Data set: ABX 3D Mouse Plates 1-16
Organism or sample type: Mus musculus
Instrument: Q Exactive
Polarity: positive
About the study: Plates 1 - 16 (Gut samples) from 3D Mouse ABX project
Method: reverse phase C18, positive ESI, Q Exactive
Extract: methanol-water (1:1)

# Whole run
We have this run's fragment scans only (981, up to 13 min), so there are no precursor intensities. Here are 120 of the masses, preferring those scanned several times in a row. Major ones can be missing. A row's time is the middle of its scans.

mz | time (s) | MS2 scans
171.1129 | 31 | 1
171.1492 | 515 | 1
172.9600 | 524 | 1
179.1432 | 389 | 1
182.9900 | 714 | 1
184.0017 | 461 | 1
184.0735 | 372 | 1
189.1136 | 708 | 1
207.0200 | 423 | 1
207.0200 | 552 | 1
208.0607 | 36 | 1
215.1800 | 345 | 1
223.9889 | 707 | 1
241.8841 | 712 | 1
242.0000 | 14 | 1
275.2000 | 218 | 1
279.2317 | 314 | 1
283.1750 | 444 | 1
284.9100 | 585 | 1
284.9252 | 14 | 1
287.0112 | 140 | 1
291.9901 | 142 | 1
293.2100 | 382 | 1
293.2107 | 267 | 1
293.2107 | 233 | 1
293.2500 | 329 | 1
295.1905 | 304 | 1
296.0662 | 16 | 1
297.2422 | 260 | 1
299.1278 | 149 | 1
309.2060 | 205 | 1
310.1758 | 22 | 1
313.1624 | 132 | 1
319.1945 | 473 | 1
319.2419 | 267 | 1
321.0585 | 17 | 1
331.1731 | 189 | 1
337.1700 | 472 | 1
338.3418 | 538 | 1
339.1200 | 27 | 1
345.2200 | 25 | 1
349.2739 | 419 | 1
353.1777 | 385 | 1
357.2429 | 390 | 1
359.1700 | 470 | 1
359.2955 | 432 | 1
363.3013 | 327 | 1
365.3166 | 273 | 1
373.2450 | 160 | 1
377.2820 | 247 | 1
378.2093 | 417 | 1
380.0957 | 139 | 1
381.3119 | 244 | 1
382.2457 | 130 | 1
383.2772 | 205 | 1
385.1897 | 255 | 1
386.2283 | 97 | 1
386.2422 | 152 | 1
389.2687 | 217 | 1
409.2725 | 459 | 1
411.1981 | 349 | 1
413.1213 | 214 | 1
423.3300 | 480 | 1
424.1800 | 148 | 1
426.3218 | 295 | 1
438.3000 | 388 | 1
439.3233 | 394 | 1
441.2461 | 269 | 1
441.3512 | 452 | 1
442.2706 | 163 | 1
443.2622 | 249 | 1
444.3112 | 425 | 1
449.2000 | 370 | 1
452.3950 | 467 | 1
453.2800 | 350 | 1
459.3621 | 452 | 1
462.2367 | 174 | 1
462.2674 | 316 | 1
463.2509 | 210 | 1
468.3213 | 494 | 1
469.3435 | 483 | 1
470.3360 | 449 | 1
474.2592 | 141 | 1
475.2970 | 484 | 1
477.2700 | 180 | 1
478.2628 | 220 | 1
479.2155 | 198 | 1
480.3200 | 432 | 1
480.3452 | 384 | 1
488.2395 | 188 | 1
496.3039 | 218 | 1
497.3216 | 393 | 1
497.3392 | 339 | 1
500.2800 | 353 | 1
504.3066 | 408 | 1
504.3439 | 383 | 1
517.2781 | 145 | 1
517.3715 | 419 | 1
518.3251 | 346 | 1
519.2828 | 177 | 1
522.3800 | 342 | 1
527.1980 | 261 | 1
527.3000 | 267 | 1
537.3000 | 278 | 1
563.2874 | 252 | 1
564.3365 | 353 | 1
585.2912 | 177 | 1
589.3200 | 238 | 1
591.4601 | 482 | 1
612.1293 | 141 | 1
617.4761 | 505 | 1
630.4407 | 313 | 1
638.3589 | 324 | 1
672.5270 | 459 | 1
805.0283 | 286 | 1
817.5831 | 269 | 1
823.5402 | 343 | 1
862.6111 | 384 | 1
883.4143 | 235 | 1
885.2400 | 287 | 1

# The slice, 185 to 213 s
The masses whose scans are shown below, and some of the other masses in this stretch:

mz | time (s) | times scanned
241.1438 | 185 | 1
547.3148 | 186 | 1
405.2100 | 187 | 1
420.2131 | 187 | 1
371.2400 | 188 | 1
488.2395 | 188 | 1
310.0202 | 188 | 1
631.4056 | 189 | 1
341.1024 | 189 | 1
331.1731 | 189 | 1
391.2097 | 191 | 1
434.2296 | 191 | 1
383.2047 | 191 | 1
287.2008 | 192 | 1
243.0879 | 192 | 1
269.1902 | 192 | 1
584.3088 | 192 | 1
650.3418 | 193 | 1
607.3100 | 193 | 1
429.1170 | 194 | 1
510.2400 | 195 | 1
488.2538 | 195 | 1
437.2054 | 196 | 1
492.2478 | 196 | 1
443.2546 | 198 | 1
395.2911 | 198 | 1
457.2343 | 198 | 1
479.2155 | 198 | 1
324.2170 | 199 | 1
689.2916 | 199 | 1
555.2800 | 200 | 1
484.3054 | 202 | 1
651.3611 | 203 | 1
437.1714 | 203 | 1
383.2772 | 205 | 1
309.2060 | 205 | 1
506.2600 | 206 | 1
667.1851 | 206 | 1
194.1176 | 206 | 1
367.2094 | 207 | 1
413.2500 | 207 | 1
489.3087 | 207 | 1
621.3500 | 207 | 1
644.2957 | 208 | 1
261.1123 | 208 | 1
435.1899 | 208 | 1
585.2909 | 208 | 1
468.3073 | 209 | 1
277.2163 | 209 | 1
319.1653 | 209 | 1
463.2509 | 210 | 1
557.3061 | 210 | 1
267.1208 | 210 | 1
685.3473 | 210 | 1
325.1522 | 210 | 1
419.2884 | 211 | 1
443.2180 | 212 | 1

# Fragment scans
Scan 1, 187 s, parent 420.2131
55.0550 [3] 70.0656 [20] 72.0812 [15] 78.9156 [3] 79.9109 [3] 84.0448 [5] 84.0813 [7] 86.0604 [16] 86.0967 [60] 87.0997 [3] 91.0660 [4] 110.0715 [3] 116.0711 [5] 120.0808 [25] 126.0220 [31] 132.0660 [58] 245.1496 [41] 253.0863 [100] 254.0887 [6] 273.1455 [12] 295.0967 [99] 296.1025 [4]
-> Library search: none. No confident formula. Fragments with one fitting formula: 132.0660 C5H10NO3+, 120.0808 C8H10N+, 116.0711 C5H10NO2+, 86.0967 C5H12N+, 86.0604 C4H8NO+, 84.0813 C5H10N+, 72.0812 C4H10N+, 70.0656 C4H8N+.

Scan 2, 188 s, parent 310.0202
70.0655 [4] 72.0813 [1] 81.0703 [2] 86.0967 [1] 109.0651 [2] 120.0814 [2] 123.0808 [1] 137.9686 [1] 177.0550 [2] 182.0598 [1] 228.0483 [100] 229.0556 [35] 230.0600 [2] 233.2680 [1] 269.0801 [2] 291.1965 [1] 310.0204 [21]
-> Ion formula probably C13H12NO4S2+.
Peaks:
m/z 228.0483 C13H10NOS+ (loss of H2O3S)
m/z 229.0556 C13H11NOS+•
m/z 310.0204 C13H12NO4S2+ precursor

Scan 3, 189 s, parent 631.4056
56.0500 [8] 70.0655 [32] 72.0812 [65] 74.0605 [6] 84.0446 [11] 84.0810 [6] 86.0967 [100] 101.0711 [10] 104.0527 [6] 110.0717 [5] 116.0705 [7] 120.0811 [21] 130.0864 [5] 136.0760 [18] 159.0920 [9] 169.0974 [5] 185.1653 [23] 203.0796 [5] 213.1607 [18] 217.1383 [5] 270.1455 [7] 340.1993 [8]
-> C29H55N6O9+; most likely C29H54N6O9 as [M+H]+. No structure assigned.
Peaks:
m/z 56.0500 C3H6N+
m/z 70.0655 C4H8N+
m/z 72.0812 C4H10N+
m/z 74.0605 C3H8NO+
m/z 84.0446 C4H6NO+
m/z 84.0810 C5H10N+
m/z 86.0967 C5H12N+
m/z 101.0711 C4H9N2O+
m/z 110.0717 C5H8N3+
m/z 116.0705 C5H10NO2+
m/z 120.0811 C8H10N+
m/z 130.0864 C6H12NO2+
m/z 136.0760 C8H10NO+
m/z 159.0920 C10H11N2+
m/z 169.0974 C8H13N2O2+
m/z 185.1653 C10H21N2O+
m/z 213.1607 C11H21N2O2+
m/z 270.1455 C12H20N3O4+
m/z 340.1993 C15H26N5O4+

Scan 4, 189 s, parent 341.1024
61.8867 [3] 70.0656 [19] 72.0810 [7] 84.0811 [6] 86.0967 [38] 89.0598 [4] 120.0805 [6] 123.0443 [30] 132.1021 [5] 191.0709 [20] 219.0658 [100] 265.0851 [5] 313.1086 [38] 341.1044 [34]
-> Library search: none. No confident formula. Mass differences fit CO to 313.1086. Fragments with one fitting formula: 132.1021 C6H14NO2+, 123.0443 C7H7O2+, 120.0805 C8H10N+, 86.0967 C5H12N+, 84.0811 C5H10N+, 72.0810 C4H10N+, 70.0656 C4H8N+.

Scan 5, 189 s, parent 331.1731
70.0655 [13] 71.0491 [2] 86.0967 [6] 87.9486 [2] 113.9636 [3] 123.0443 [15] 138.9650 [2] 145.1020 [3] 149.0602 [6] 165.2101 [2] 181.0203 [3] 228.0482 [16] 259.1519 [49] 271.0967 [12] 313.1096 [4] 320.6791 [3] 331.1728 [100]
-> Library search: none. No confident formula. Fragments with one fitting formula: 145.1020 C11H13+, 123.0443 C7H7O2+, 86.0967 C5H12N+, 70.0655 C4H8N+.

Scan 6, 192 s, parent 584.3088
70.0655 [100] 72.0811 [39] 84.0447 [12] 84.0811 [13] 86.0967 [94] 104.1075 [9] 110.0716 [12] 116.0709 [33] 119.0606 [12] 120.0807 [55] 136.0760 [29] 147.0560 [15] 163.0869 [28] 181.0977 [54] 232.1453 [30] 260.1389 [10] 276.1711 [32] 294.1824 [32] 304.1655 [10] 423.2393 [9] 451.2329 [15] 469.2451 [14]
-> Ion formula probably C28H43N5NaO7+. Another ion of the same compound would help confirm this.
Peaks:
m/z 70.0655 C4H8N+
m/z 72.0811 C4H10N+
m/z 84.0447 C4H6NO+
m/z 84.0811 C5H10N+
m/z 86.0967 C5H12N+
m/z 104.1075 C5H14NO+
m/z 110.0716 C5H8N3+
m/z 116.0709 C5H10NO2+
m/z 119.0606 C7H7N2+
m/z 120.0807 C8H10N+
m/z 136.0760 C8H10NO+
m/z 147.0560 C8H7N2O+
m/z 163.0869 C9H11N2O+
m/z 181.0977 C9H13N2O2+
m/z 232.1453 C13H18N3O+
m/z 276.1711 C15H22N3O2+
m/z 304.1655 C16H22N3O3+

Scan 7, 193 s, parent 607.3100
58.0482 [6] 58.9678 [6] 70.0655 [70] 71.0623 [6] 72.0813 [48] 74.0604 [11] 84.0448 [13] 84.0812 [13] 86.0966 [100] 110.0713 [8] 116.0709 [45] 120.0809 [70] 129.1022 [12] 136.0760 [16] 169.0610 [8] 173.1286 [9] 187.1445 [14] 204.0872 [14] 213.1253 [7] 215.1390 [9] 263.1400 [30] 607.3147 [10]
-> Ion formula probably C28H43N6O9+. The call may need more than this one scan.
Peaks:
m/z 70.0655 C4H8N+
m/z 72.0813 C4H10N+
m/z 74.0604 C3H8NO+
m/z 84.0448 C4H6NO+
m/z 84.0812 C5H10N+
m/z 86.0966 C5H12N+
m/z 110.0713 C5H8N3+
m/z 116.0709 C5H10NO2+
m/z 120.0809 C8H10N+
m/z 129.1022 C6H13N2O+
m/z 136.0760 C8H10NO+
m/z 169.0610 C7H9N2O3+
m/z 173.1286 C8H17N2O2+
m/z 187.1445 C9H19N2O2+
m/z 204.0872 C8H14NO5+
m/z 215.1390 C10H19N2O3+
m/z 263.1400 C14H19N2O3+
m/z 607.3147 C28H43N6O9+ precursor

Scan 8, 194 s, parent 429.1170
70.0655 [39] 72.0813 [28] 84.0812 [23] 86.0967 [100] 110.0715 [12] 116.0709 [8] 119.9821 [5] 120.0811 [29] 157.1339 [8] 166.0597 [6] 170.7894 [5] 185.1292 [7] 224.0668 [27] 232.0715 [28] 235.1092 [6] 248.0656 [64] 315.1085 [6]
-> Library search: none. No confident formula. Fragments with one fitting formula: 157.1339 C8H17N2O+, 120.0811 C8H10N+, 116.0709 C5H10NO2+, 110.0715 C5H8N3+, 86.0967 C5H12N+, 84.0812 C5H10N+, 72.0813 C4H10N+, 70.0655 C4H8N+.

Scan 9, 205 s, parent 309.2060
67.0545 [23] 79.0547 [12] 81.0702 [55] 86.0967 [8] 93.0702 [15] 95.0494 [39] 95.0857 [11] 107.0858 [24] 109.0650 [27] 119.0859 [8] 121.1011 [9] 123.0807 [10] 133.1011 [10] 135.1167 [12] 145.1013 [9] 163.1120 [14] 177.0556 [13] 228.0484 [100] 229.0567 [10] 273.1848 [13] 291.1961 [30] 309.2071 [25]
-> Composition C18H29O4+; not identified further.
Peaks:
m/z 67.0545 C5H7+
m/z 79.0547 C6H7+
m/z 81.0702 C6H9+
m/z 93.0702 C7H9+
m/z 95.0494 C6H7O+
m/z 95.0857 C7H11+
m/z 107.0858 C8H11+
m/z 109.0650 C7H9O+
m/z 119.0859 C9H11+ (loss of C9H18O4)
m/z 121.1011 C9H13+ (loss of C9H16O4)
m/z 123.0807 C8H11O+ (loss of C10H18O3)
m/z 133.1011 C10H13+ (loss of C8H16O4)
m/z 135.1167 C10H15+ (loss of C8H14O4)
m/z 145.1013 C11H13+ (loss of C7H16O4)
m/z 163.1120 C11H15O+ (loss of C7H14O3)
m/z 273.1848 C18H25O2+ (loss of 2 H2O)
m/z 291.1961 C18H27O3+ (loss of H2O)
m/z 309.2071 C18H29O4+ precursor

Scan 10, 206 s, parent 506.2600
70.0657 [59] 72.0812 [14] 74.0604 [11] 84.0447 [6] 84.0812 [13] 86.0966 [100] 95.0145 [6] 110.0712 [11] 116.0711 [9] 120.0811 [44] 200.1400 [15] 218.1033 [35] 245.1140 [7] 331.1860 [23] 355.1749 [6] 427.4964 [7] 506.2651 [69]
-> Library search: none. No confident formula. Fragments with one fitting formula: 120.0811 C8H10N+, 116.0711 C5H10NO2+, 110.0712 C5H8N3+, 86.0966 C5H12N+, 84.0812 C5H10N+, 84.0447 C4H6NO+, 74.0604 C3H8NO+, 72.0812 C4H10N+, 70.0657 C4H8N+.

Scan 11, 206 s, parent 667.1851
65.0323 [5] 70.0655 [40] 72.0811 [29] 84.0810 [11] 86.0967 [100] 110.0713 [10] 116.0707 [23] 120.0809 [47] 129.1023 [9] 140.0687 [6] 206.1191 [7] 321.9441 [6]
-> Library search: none. No confident formula. Fragments with one fitting formula: 129.1023 C6H13N2O+, 120.0809 C8H10N+, 116.0707 C5H10NO2+, 110.0713 C5H8N3+, 86.0967 C5H12N+, 84.0810 C5H10N+, 72.0811 C4H10N+, 70.0655 C4H8N+.

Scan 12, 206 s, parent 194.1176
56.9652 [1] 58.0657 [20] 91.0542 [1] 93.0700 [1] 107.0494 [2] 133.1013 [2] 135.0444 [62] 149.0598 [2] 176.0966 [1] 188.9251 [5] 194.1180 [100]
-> Tentatively (4-carboxyphenyl)methyl-trimethylazanium, C[N+](C)(C)Cc1ccc(C(=O)O)cc1 (C11H16NO2, [M]+).
Peaks:
m/z 58.0657 C3H8N+ (loss of C8H8O2)
m/z 135.0444 C8H7O2+ (loss of C3H9N)
m/z 194.1180 C11H16NO2+ precursor
Ranked candidates for C11H16NO2 [M]+:
(4-carboxyphenyl)methyl-trimethylazanium, C[N+](C)(C)Cc1ccc(C(=O)O)cc1: 57%
(3-carboxyphenyl)methyl-trimethylazanium, C[N+](C)(C)Cc1cccc(C(=O)O)c1: 6%
something else: 37%

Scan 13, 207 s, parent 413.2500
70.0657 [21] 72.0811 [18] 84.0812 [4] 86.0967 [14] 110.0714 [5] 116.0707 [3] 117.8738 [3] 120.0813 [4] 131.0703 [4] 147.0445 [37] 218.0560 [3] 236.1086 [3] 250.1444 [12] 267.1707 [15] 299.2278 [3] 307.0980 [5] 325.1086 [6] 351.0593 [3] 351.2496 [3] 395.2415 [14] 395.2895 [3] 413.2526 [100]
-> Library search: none. No confident formula. Fragments with one fitting formula: 120.0813 C8H10N+, 116.0707 C5H10NO2+, 110.0714 C5H8N3+, 86.0967 C5H12N+, 84.0812 C5H10N+, 72.0811 C4H10N+, 70.0657 C4H8N+.

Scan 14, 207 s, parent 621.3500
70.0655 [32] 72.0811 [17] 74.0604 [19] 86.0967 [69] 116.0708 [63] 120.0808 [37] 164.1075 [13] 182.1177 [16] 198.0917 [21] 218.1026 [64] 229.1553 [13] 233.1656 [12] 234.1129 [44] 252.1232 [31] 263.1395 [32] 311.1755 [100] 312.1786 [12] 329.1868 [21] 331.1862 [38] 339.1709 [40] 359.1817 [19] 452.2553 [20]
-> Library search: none. No confident formula. Fragments with one fitting formula: 164.1075 C10H14NO+, 120.0808 C8H10N+, 116.0708 C5H10NO2+, 86.0967 C5H12N+, 74.0604 C3H8NO+, 72.0811 C4H10N+, 70.0655 C4H8N+.

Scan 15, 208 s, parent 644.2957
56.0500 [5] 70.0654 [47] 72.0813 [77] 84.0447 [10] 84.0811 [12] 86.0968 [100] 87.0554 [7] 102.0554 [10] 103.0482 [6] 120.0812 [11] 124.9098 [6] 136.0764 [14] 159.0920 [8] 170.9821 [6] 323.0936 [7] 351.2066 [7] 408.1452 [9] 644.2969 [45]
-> [2M+NH4]+ of C18H19NO4; a weak lead is feruloyltyramine, COc1cc(C=CC(=O)NCCc2ccc(O)cc2)ccc1O or something close to it. Another ion of the same compound would help confirm this.
Peaks:
m/z 56.0500 C3H6N+
m/z 70.0654 C4H8N+
m/z 72.0813 C4H10N+
m/z 84.0447 C4H6NO+
m/z 84.0811 C5H10N+
m/z 86.0968 C5H12N+
m/z 87.0554 C3H7N2O+
m/z 102.0554 C4H8NO2+
m/z 120.0812 C8H10N+
m/z 136.0764 C8H10NO+
m/z 159.0920 C10H11N2+
m/z 351.2066 C22H27N2O2+
m/z 408.1452 C23H22NO6+
m/z 644.2969 C36H42N3O8+ precursor

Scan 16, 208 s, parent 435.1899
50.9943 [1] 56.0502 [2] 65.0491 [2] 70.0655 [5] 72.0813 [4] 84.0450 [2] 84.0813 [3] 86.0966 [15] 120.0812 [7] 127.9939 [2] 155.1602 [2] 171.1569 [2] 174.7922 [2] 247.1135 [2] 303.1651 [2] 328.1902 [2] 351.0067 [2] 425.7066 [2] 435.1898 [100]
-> C23H28N2NaO5+; most likely C23H28N2O5 as [M+Na]+. No structure assigned. Another ion of the same compound would help confirm this.
Peaks:
m/z 56.0502 C3H6N+
m/z 70.0655 C4H8N+
m/z 72.0813 C4H10N+
m/z 84.0450 C4H6NO+
m/z 84.0813 C5H10N+
m/z 86.0966 C5H12N+
m/z 120.0812 C8H10N+
m/z 435.1898 C23H28N2NaO5+ precursor

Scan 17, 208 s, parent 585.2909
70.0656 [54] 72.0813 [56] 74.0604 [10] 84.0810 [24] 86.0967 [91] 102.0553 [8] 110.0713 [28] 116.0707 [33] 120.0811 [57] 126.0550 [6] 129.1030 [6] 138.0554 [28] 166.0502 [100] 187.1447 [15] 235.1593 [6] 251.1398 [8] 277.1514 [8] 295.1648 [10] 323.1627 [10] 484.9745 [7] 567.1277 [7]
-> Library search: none. No confident formula. Fragments with one fitting formula: 138.0554 C7H8NO2+, 129.1030 C6H13N2O+, 126.0550 C6H8NO2+, 120.0811 C8H10N+, 116.0707 C5H10NO2+, 110.0713 C5H8N3+, 102.0553 C4H8NO2+, 86.0967 C5H12N+, 84.0810 C5H10N+, 74.0604 C3H8NO+, 72.0813 C4H10N+, 70.0656 C4H8N+.

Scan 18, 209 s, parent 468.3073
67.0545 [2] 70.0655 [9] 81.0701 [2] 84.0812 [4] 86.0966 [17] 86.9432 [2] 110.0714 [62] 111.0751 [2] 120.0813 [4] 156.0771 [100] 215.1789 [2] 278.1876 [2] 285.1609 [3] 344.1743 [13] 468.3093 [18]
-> Ion formula probably C24H42N3O6+. A better scan would help confirm this.
Peaks:
m/z 70.0655 C4H8N+
m/z 86.0966 C5H12N+
m/z 110.0714 C5H8N3+
m/z 156.0771 C6H10N3O2+
m/z 468.3093 C24H42N3O6+ precursor

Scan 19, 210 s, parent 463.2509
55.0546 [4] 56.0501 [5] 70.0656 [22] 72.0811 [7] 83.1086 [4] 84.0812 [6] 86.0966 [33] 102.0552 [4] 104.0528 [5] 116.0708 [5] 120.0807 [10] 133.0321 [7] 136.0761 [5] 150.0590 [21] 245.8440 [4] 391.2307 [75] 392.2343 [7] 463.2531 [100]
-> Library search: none. No confident formula. Fragments with one fitting formula: 136.0761 C8H10NO+, 120.0807 C8H10N+, 116.0708 C5H10NO2+, 102.0552 C4H8NO2+, 86.0966 C5H12N+, 84.0812 C5H10N+, 72.0811 C4H10N+, 70.0656 C4H8N+, 56.0501 C3H6N+, 55.0546 C4H7+.

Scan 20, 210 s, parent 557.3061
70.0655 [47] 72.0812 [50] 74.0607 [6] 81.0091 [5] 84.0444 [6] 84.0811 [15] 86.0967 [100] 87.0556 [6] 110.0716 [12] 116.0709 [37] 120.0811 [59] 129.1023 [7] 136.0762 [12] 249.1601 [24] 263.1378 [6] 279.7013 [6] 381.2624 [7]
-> Ion formula probably C28H41N6O6+. A better scan would help confirm this.
Peaks:
m/z 70.0655 C4H8N+
m/z 72.0812 C4H10N+
m/z 74.0607 C3H8NO+
m/z 81.0091 C3HN2O+
m/z 84.0444 C4H6NO+
m/z 84.0811 C5H10N+
m/z 86.0967 C5H12N+
m/z 87.0556 C3H7N2O+
m/z 110.0716 C5H8N3+
m/z 116.0709 C5H10NO2+
m/z 120.0811 C8H10N+
m/z 129.1023 C6H13N2O+
m/z 136.0762 C8H10NO+
m/z 249.1601 C14H21N2O2+
m/z 381.2624 C18H33N6O3+ (loss of C10H8O3)

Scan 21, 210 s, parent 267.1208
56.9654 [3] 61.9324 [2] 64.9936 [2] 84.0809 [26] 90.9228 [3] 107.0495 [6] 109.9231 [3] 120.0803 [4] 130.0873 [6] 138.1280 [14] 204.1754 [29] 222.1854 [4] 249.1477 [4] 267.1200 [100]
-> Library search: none. No confident formula. Fragments with one fitting formula: 120.0803 C8H10N+, 84.0809 C5H10N+.

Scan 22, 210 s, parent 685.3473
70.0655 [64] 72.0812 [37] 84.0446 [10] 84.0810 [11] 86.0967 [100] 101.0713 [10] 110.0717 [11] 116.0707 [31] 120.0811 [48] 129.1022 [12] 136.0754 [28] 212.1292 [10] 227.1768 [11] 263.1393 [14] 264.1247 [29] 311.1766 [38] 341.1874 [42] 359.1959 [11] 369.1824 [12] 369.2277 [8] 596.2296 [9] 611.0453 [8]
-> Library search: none. No confident formula. Fragments with one fitting formula: 120.0811 C8H10N+, 116.0707 C5H10NO2+, 110.0717 C5H8N3+, 101.0713 C4H9N2O+, 86.0967 C5H12N+, 84.0810 C5H10N+, 84.0446 C4H6NO+, 72.0812 C4H10N+, 70.0655 C4H8N+.

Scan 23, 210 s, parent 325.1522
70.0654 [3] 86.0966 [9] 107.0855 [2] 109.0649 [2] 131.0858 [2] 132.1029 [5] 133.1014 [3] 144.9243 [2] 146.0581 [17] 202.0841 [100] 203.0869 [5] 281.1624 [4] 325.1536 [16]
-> C17H22N2NaO3+; most likely C17H22N2O3 as [M+Na]+. No structure assigned.
Peaks:
m/z 86.0966 C5H12N+
m/z 132.1029 C6H14NO2+ (loss of C11H8NNaO)
m/z 146.0581 C7H9NNaO+ (loss of C10H13NO2)
m/z 202.0841 C10H13NNaO2+ (loss of C7H9NO)
m/z 325.1536 C17H22N2NaO3+ precursor

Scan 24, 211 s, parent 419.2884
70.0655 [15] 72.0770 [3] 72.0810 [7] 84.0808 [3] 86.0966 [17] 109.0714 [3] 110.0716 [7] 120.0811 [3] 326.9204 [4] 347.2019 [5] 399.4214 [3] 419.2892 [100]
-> Ion formula probably C24H39N2O4+. A better scan would help confirm this.
Peaks:
m/z 70.0655 C4H8N+
m/z 72.0810 C4H10N+
m/z 84.0808 C5H10N+
m/z 86.0966 C5H12N+
m/z 120.0811 C8H10N+
m/z 419.2892 C24H39N2O4+ precursor
Ranked candidates for C24H38N2O4 [M+H]+:
CNCCCON=C1CCC2(C)C(C1)C(CO)C(=O)C1C3CCC(=O)C3(C)CCC12: 12%
CC(C)(CN)ONC1=CC2C(CO)C(=O)C3C4CCC(=O)C4(C)CCC3C2(C)CC1: 6%
something else: 82%

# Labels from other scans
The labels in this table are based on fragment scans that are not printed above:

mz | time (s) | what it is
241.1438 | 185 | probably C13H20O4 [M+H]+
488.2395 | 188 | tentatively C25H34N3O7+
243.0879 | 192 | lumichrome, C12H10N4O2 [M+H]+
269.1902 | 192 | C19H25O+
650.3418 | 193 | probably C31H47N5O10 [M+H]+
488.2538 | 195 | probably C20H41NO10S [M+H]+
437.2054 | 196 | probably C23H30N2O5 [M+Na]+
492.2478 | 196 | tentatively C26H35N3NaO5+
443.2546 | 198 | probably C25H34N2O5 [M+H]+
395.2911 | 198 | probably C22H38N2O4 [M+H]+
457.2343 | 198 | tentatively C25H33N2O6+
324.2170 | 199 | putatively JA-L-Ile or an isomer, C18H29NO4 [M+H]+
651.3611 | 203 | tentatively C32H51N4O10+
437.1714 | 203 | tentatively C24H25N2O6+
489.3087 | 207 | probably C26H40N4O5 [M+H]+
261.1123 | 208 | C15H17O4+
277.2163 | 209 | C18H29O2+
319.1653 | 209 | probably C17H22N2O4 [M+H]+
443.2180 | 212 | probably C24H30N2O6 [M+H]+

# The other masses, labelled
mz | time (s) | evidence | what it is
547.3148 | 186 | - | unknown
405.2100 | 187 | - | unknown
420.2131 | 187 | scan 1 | unknown
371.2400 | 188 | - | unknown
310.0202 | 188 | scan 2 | tentatively C13H12NO4S2+
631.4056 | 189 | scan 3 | probably C29H54N6O9 [M+H]+
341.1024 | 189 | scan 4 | unknown
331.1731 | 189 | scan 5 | unknown
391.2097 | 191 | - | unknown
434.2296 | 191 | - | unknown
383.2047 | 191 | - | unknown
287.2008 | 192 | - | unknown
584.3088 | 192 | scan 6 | tentatively C28H43N5NaO7+
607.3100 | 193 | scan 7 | tentatively C28H43N6O9+
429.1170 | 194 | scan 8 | unknown
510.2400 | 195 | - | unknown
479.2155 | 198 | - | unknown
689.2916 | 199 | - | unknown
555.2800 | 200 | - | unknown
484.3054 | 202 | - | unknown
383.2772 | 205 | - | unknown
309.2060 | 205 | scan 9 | C18H29O4+
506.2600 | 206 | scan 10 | unknown
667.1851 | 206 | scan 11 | unknown
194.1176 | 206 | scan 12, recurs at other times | tentatively (4-carboxyphenyl)methyl-trimethylazanium, C11H16NO2 [M]+, usually a lab contaminant (perhaps background, or a peak's tail)
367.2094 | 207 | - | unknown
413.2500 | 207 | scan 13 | unknown
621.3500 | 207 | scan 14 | unknown
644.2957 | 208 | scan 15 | tentatively feruloyltyramine or an isomer, C18H19NO4 [2M+NH4]+
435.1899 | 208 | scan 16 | probably C23H28N2O5 [M+Na]+
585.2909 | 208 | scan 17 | unknown
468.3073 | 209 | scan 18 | tentatively C24H42N3O6+
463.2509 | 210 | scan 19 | unknown
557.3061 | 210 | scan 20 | tentatively C28H41N6O6+
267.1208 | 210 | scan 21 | unknown
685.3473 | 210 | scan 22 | unknown
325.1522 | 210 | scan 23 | probably C17H22N2O3 [M+Na]+
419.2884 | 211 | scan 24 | tentatively C24H39N2O4+